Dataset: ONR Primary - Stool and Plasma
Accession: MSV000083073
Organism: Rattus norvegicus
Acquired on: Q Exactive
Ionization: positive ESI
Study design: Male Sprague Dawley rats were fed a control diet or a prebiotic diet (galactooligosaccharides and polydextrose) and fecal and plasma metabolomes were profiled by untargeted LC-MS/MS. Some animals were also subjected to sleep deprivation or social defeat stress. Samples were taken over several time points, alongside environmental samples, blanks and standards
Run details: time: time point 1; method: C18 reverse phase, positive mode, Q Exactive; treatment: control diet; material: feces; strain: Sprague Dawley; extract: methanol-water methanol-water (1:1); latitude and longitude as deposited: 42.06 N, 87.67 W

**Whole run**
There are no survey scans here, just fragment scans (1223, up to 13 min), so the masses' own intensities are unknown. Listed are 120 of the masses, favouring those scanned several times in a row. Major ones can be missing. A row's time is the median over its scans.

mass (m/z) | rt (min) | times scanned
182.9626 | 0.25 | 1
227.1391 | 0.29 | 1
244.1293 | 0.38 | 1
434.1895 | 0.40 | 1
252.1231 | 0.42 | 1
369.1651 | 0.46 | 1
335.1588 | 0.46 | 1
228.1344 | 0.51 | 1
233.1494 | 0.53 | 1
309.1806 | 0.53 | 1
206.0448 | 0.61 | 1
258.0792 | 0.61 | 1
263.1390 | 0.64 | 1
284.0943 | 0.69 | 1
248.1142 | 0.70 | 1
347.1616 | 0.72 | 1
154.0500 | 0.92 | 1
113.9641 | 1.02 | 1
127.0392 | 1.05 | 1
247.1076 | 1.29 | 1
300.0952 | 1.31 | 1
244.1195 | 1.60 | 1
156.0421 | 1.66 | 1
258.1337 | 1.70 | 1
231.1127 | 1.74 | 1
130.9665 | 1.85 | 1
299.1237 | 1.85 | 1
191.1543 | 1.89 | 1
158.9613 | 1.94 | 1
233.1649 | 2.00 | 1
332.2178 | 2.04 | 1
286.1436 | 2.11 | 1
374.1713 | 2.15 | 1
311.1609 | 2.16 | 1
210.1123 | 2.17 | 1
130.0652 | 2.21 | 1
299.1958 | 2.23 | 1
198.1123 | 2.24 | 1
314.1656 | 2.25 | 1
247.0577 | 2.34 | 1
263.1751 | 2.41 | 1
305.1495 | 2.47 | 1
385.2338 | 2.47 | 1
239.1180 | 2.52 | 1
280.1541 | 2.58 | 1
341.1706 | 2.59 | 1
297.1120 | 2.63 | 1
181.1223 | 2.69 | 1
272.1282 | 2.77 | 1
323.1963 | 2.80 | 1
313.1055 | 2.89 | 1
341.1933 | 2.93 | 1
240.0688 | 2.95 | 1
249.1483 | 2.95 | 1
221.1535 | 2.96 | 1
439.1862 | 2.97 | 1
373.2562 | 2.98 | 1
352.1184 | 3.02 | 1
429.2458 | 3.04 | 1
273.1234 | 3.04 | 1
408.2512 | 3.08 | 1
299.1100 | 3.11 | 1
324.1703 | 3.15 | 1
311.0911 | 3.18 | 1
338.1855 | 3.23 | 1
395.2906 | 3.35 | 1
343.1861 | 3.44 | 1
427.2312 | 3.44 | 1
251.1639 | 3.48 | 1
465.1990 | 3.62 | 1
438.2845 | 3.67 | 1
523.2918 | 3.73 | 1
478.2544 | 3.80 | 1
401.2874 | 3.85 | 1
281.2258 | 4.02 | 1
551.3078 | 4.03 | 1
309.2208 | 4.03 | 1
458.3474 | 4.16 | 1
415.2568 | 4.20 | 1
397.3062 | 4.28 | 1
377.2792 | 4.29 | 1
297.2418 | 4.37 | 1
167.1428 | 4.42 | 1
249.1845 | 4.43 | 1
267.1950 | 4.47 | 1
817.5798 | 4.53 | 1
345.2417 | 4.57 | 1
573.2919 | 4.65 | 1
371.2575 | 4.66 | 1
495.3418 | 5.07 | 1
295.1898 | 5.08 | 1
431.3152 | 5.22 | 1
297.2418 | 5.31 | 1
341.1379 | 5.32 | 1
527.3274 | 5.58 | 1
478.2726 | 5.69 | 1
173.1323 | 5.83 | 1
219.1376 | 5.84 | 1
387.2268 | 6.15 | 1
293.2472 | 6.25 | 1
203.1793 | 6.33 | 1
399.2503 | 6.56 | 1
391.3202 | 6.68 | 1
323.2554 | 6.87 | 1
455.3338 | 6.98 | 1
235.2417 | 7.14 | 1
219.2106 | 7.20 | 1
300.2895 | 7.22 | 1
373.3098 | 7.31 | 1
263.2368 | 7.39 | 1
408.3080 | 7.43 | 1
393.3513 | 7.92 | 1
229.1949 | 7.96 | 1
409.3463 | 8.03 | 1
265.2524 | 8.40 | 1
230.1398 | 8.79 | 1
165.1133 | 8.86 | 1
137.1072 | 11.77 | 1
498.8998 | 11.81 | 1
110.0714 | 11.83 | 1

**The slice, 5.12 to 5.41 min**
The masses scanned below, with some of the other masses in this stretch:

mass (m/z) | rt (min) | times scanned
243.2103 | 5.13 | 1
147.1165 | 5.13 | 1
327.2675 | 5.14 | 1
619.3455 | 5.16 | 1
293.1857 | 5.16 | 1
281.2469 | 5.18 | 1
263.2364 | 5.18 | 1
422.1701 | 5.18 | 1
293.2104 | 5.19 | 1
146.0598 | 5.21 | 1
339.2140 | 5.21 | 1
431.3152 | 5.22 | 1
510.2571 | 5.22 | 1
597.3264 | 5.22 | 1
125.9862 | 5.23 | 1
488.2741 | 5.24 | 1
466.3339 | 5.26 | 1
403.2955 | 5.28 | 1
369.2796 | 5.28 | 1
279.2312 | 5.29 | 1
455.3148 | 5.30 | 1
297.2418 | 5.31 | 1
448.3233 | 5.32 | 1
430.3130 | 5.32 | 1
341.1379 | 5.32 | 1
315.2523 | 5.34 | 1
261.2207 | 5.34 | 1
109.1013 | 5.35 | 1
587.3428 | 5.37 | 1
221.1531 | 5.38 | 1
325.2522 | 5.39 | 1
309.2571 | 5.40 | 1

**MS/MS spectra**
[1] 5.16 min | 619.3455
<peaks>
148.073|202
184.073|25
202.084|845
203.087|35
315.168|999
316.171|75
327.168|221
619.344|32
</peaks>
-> Likely Stercobilinogen, CCC1C(=O)NC(Cc2[nH]c(Cc3[nH]c(CC4NC(=O)C(C)C4CC)c(C)c3CCC(=O)O)c(CCC(=O)O)c2C)C1C (C33H48N4O6, [M+Na]+). Estimated probability 0.77.
Ranked candidates for C33H48N4O6 [M+Na]+:
- Stercobilinogen, CCC1C(=O)NC(Cc2[nH]c(Cc3[nH]c(CC4NC(=O)C(C)C4CC)c(C)c3CCC(=O)O)c(CCC(=O)O)c2C)C1C 0.77
- other 0.23
Peaks:
- 619.344 = C33H48N4NaO6+ (precursor)
- 202.084 = C10H13NNaO2+
- 148.073 = C7H11NNaO+

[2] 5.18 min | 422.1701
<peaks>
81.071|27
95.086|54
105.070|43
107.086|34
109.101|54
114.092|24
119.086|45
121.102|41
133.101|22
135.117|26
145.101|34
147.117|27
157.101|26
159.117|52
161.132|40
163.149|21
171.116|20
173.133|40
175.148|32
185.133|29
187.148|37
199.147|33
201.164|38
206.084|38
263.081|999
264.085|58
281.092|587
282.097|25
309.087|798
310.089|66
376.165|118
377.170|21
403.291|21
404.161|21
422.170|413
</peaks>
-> Ion C23H24N3O5+, likely [M+H]+ of C23H23N3O5; structure open. Estimated probability 0.78.
Peaks:
- 422.170 = C23H24N3O5+ (precursor)
- 376.165 = C22H22N3O3+ (CH2O2 lost)
- 309.087 = C17H13N2O4+
- 281.092 = C16H13N2O3+
- 263.081 = C16H11N2O2+
- 173.133 = C13H17+
- 159.117 = C12H15+
- 121.102 = C9H13+
- 119.086 = C9H11+
- 109.101 = C8H13+
- 105.070 = C8H9+
- 95.086 = C7H11+

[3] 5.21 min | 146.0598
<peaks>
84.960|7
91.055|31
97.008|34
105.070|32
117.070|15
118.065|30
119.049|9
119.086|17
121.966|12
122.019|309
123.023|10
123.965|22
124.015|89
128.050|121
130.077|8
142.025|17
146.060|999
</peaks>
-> Composition C9H8NO+; not identified further.

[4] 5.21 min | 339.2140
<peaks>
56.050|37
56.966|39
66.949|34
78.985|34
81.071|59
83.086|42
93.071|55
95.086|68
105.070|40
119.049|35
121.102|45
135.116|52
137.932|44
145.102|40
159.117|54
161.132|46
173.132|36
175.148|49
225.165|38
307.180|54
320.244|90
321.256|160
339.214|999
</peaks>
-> Low-mass fragments fit 173.132 C13H17+, 161.132 C12H17+, 159.117 C12H15+, 145.102 C11H13+, 135.116 C10H15+, 121.102 C9H13+, 105.070 C8H9+, 95.086 C7H11+, 93.071 C7H9+, 83.086 C6H11+, 81.071 C6H9+, 56.050 C3H6N+.

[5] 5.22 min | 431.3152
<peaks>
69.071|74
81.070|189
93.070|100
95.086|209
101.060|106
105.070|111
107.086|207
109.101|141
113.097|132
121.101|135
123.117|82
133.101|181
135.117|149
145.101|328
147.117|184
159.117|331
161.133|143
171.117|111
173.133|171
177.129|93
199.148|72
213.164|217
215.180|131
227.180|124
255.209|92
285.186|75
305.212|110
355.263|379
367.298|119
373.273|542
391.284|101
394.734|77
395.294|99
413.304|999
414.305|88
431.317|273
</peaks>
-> [M+H-2H2O]+ of C27H46O6; a weak lead is CC(CCC(=O)OCCCO)C1CCC2C3C(O)C(O)C4CC(O)CCC4(C)C3CCC12C or something close to it. Estimated probability 0.57. Likely class: Steroids and steroid derivatives.
Ranked candidates for C27H46O6 [M+H-2H2O]+:
- CC(CCC(=O)OCCCO)C1CCC2C3C(O)C(O)C4CC(O)CCC4(C)C3CCC12C 0.13
- other 0.87
Peaks:
- 431.317 = C27H43O4+ (precursor)
- 413.304 = C27H41O3+ (H2O lost)
- 395.294 = C27H39O2+ (2 H2O lost)
- 391.284 = C24H39O4+ (C3H4 lost)
- 373.273 = C24H37O3+ (C3H6O lost)
- 355.263 = C24H35O2+ (C3H8O2 lost)
- 305.212 = C19H29O3+
- 285.186 = C19H25O2+
- 227.180 = C17H23+
- 215.180 = C16H23+
- 213.164 = C16H21+
- 199.148 = C15H19+
- 173.133 = C13H17+
- 171.117 = C13H15+
- 161.133 = C12H17+
- 159.117 = C12H15+
- 147.117 = C11H15+
- 145.101 = C11H13+
- 135.117 = C10H15+
- 133.101 = C10H13+
- 123.117 = C9H15+
- 121.101 = C9H13+
- 113.097 = C7H13O+
- 109.101 = C8H13+
- 107.086 = C8H11+
- 105.070 = C8H9+
- 101.060 = C5H9O2+
- 95.086 = C7H11+
- 93.070 = C7H9+
- 81.070 = C6H9+
- 69.071 = C5H9+

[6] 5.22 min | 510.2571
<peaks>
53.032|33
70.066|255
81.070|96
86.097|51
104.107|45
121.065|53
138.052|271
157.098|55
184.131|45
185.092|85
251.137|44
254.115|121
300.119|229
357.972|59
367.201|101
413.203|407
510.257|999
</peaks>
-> Ion C26H37N3NaO6+, likely [M+Na]+ of C26H37N3O6; structure open. Estimated probability 0.76.
Peaks:
- 510.257 = C26H37N3NaO6+ (precursor)
- 300.119 = C12H18N3O6+
- 251.137 = C11H20N2NaO3+
- 185.092 = C8H13N2O3+
- 184.131 = C8H19NNaO2+
- 138.052 = C5H9NNaO2+
- 121.065 = C8H9O+
- 104.107 = C5H14NO+
- 86.097 = C5H12N+
- 81.070 = C6H9+
- 70.066 = C4H8N+

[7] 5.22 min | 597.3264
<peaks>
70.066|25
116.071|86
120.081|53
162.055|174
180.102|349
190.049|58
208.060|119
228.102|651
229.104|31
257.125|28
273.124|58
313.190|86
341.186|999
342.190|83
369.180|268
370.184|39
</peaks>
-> Low-mass fragments fit 120.081 C8H10N+, 116.071 C5H10NO2+.

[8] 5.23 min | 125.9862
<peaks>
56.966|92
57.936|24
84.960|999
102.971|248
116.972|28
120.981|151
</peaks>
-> Probably not a sample metabolite as such: calcium adduct ion, CaC3H4NO2+. Estimated probability 0.65.

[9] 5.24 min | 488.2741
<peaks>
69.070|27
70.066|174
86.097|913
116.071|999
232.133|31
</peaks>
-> Comes out with scan 6, and the two masses fit one molecule, C26H37N3O6, as [M+Na]+ there and [M+H]+ here. So this ion is probably C26H38N3O6+.
Peaks:
- 116.071 = C5H10NO2+
- 86.097 = C5H12N+
- 70.066 = C4H8N+

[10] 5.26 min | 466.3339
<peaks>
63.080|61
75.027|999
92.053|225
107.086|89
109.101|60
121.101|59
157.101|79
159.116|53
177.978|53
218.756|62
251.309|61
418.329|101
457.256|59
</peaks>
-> [M+H]+ of C27H47NO3S; a weak lead is CSCCNC(=O)CCC(C)C1CCC2C3C(O)CC4CC(O)CCC4(C)C3CCC12C or something close to it. Estimated probability 0.51. Likely class: Steroids and steroid derivatives. This scan alone may not settle the call.
Ranked candidates for C27H47NO3S [M+H]+:
- CSCCNC(=O)CCC(C)C1CCC2C3C(O)CC4CC(O)CCC4(C)C3CCC12C 0.18
- CSCCNC(=O)CCC(C)C1CCC2C3CCC4CC(O)CCC4(C)C3CC(O)C12C 0.07
- CSCCNC(=O)CCC(C)C1CCC2C3CC(O)C4CC(O)CCC4(C)C3CCC12C (in silico) 0.04
- other 0.71
Peaks:
- 157.101 = C12H13+
- 121.101 = C9H13+
- 109.101 = C8H13+
- 107.086 = C8H11+
- 92.053 = C3H10NS+
- 75.027 = C3H7S+

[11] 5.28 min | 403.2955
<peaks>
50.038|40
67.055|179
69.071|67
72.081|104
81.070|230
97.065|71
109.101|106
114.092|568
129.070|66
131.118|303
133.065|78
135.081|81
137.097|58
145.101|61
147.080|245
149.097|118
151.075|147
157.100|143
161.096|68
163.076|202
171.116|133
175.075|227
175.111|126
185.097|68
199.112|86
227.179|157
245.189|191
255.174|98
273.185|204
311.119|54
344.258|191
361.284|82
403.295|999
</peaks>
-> Ion formula probably C24H39N2O3+. Estimated probability 0.52.
Peaks:
- 403.295 = C24H39N2O3+ (precursor)
- 361.284 = C22H37N2O2+ (C2H2O lost)
- 344.258 = C22H34NO2+ (C2H5NO lost)
- 273.185 = C18H25O2+
- 255.174 = C18H23O+
- 245.189 = C17H25O+
- 199.112 = C14H15O+
- 185.097 = C13H13O+
- 175.111 = C12H15O+
- 175.075 = C11H11O2+
- 171.116 = C13H15+
- 163.076 = C10H11O2+
- 161.096 = C11H13O+
- 151.075 = C9H11O2+
- 149.097 = C10H13O+
- 147.080 = C10H11O+
- 145.101 = C11H13+
- 137.097 = C9H13O+
- 135.081 = C9H11O+
- 133.065 = C9H9O+
- 131.118 = C6H15N2O+
- 129.070 = C10H9+
- 114.092 = C6H12NO+
- 109.101 = C8H13+
- 97.065 = C6H9O+
- 81.070 = C6H9+
- 72.081 = C4H10N+
- 69.071 = C5H9+
- 67.055 = C5H7+

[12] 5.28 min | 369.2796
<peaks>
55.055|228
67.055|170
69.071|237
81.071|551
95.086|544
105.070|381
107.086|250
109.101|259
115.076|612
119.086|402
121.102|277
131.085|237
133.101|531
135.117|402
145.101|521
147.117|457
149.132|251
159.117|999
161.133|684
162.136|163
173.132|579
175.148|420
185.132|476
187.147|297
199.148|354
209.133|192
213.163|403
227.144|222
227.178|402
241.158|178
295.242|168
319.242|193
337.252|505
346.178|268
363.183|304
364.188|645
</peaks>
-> Ion C25H37O2+, likely [M+H-2H2O]+ of C25H40O4; structure open. Estimated probability 0.85. Likely class: Steroids and steroid derivatives.
Peaks:
- 337.252 = C24H33O+ (CH4O lost)
- 319.242 = C24H31+
- 295.242 = C22H31+ (C3H6O2 lost)
- 227.144 = C16H19O+
- 213.163 = C16H21+
- 209.133 = C16H17+
- 199.148 = C15H19+
- 185.132 = C14H17+
- 175.148 = C13H19+
- 173.132 = C13H17+
- 161.133 = C12H17+
- 159.117 = C12H15+
- 149.132 = C11H17+
- 147.117 = C11H15+
- 145.101 = C11H13+
- 135.117 = C10H15+
- 133.101 = C10H13+
- 131.085 = C10H11+
- 121.102 = C9H13+
- 119.086 = C9H11+
- 115.076 = C6H11O2+
- 109.101 = C8H13+
- 107.086 = C8H11+
- 105.070 = C8H9+
- 95.086 = C7H11+
- 81.071 = C6H9+
- 69.071 = C5H9+
- 67.055 = C5H7+
- 55.055 = C4H7+

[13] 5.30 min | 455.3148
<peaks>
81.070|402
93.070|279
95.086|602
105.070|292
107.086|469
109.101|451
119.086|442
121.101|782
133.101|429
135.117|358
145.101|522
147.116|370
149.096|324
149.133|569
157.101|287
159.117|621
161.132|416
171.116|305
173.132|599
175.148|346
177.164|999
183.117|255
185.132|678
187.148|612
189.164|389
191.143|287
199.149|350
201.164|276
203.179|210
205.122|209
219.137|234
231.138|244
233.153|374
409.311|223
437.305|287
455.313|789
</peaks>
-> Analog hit: Asiatic Acid | CC1CCC2(C(=O)O)CCC3(C)C(=CCC4C5(C)CC(O)C(O)C(C)(CO)C5CCC43C)C2C1C | [M+H-H2O]+ | delta -16.0313 | -CH4. Ion formula C29H43O4+. Treat the relationship as a lead only.
Peaks:
- 455.313 = C29H43O4+ (precursor)
- 437.305 = C29H41O3+ (H2O lost)
- 409.311 = C28H41O2+ (CH2O2 lost)
- 231.138 = C15H19O2+
- 203.179 = C15H23+
- 201.164 = C15H21+
- 199.149 = C15H19+
- 191.143 = C13H19O+
- 189.164 = C14H21+
- 187.148 = C14H19+
- 185.132 = C14H17+
- 183.117 = C14H15+
- 177.164 = C13H21+
- 175.148 = C13H19+
- 173.132 = C13H17+
- 171.116 = C13H15+
- 161.132 = C12H17+
- 159.117 = C12H15+
- 157.101 = C12H13+
- 149.133 = C11H17+
- 147.116 = C11H15+
- 145.101 = C11H13+
- 135.117 = C10H15+
- 133.101 = C10H13+
- 121.101 = C9H13+
- 119.086 = C9H11+
- 109.101 = C8H13+
- 107.086 = C8H11+
- 105.070 = C8H9+
- 95.086 = C7H11+
- 93.070 = C7H9+
- 81.070 = C6H9+

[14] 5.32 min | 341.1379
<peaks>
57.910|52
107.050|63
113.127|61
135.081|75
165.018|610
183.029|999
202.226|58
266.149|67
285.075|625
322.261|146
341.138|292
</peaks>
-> Likely 6-Prenylnaringenin, CC(C)=CCc1c(O)cc2c(c1O)C(=O)CC(c1ccc(O)cc1)O2 or a close isomer (C20H20O5, [M+H]+). Estimated probability 0.87. Likely class: Flavonoids.
Peaks:
- 341.138 = C20H21O5+ (precursor)
- 183.029 = C8H7O5+
- 165.018 = C8H5O4+
- 135.081 = C9H11O+
- 107.050 = C7H7O+

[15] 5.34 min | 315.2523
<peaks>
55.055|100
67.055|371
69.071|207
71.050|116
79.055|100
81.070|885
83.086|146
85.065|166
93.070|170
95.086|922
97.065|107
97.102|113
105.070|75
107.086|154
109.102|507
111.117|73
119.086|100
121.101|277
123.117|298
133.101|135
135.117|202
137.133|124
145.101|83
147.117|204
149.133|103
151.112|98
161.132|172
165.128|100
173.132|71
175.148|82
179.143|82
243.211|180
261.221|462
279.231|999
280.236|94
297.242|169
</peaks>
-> Ion C18H35O4+, likely [M+H]+ of C18H34O4; structure open. Estimated probability 0.80.
Ranked candidates for C18H34O4 [M+H]+:
- 18-hydroxy-(9,10)-epoxy-octadecanoate, O=C(O)CCCCCCCC1OC1CCCCCCCCO 0.10
- other 0.90
Peaks:
- 297.242 = C18H33O3+ (H2O lost)
- 279.231 = C18H31O2+ (2 H2O lost)
- 243.211 = C18H27+
- 173.132 = C13H17+
- 165.128 = C11H17O+
- 161.132 = C12H17+
- 151.112 = C10H15O+
- 149.133 = C11H17+
- 147.117 = C11H15+
- 145.101 = C11H13+
- 137.133 = C10H17+
- 135.117 = C10H15+
- 133.101 = C10H13+
- 123.117 = C9H15+
- 121.101 = C9H13+
- 119.086 = C9H11+
- 111.117 = C8H15+
- 109.102 = C8H13+
- 107.086 = C8H11+
- 105.070 = C8H9+
- 97.102 = C7H13+
- 97.065 = C6H9O+
- 95.086 = C7H11+
- 93.070 = C7H9+
- 85.065 = C5H9O+
- 83.086 = C6H11+
- 81.070 = C6H9+
- 79.055 = C6H7+
- 71.050 = C4H7O+
- 69.071 = C5H9+
- 67.055 = C5H7+
- 55.055 = C4H7+

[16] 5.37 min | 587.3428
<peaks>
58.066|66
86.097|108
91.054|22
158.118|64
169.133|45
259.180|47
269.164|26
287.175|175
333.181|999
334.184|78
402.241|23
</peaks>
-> Low-mass fragments fit 158.118 C8H16NO2+, 86.097 C5H12N+.

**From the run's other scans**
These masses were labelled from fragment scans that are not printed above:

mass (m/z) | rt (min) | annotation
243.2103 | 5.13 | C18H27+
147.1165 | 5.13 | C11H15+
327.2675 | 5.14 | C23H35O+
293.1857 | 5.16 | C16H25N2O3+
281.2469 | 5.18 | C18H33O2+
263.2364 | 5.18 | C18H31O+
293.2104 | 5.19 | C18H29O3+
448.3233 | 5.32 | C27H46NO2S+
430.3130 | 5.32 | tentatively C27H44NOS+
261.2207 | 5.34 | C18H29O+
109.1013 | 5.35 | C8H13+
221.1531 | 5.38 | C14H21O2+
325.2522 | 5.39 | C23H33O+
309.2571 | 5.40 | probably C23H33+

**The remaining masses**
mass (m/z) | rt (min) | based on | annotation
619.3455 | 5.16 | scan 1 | likely Stercobilinogen, C33H48N4O6 [M+Na]+
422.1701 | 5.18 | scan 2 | probably C23H23N3O5 [M+H]+
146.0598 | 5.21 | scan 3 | probably C9H8NO+
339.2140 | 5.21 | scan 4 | unlabelled
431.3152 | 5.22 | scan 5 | tentatively CC(CCC(=O)OCCCO)C1CCC2C3C(O)C(O)C4CC(O)CCC4(C)C3CCC12C or an isomer, C27H46O6 [M+H-2H2O]+
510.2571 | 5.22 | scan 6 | probably C26H37N3O6 [M+Na]+
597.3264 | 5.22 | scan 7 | unlabelled
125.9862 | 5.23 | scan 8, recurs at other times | probably a calcium adduct ion (perhaps background, or a peak's tail)
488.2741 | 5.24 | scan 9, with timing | probably [M+H]+ of the molecule that gives 510.2571 (C26H37N3O6)
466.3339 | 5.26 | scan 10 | tentatively CSCCNC(=O)CCC(C)C1CCC2C3C(O)CC4CC(O)CCC4(C)C3CCC12C or an isomer, C27H47NO3S [M+H]+
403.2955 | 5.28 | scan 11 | tentatively C24H39N2O3+
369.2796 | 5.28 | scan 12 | probably C25H40O4 [M+H-2H2O]+
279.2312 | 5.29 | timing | probably [M+H-2H2O]+ of the molecule that gives 315.2523 (C18H34O4)
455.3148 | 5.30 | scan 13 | C29H43O4+
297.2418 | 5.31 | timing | probably [M+H-H2O]+ of the molecule that gives 315.2523 (C18H34O4)
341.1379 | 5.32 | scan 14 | likely 6-Prenylnaringenin or an isomer, C20H20O5 [M+H]+
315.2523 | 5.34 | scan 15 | probably C18H34O4 [M+H]+
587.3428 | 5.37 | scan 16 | unlabelled

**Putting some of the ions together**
- At 5.22 min, 2 masses probably come from one molecule, C26H37N3O6: 510.2571 [M+Na]+ and 488.2741 [M+H]+.
- At 5.34 min, 3 masses probably come from one molecule, C18H34O4: 315.2523 [M+H]+, 297.2418 [M+H-H2O]+ and 279.2312 [M+H-2H2O]+.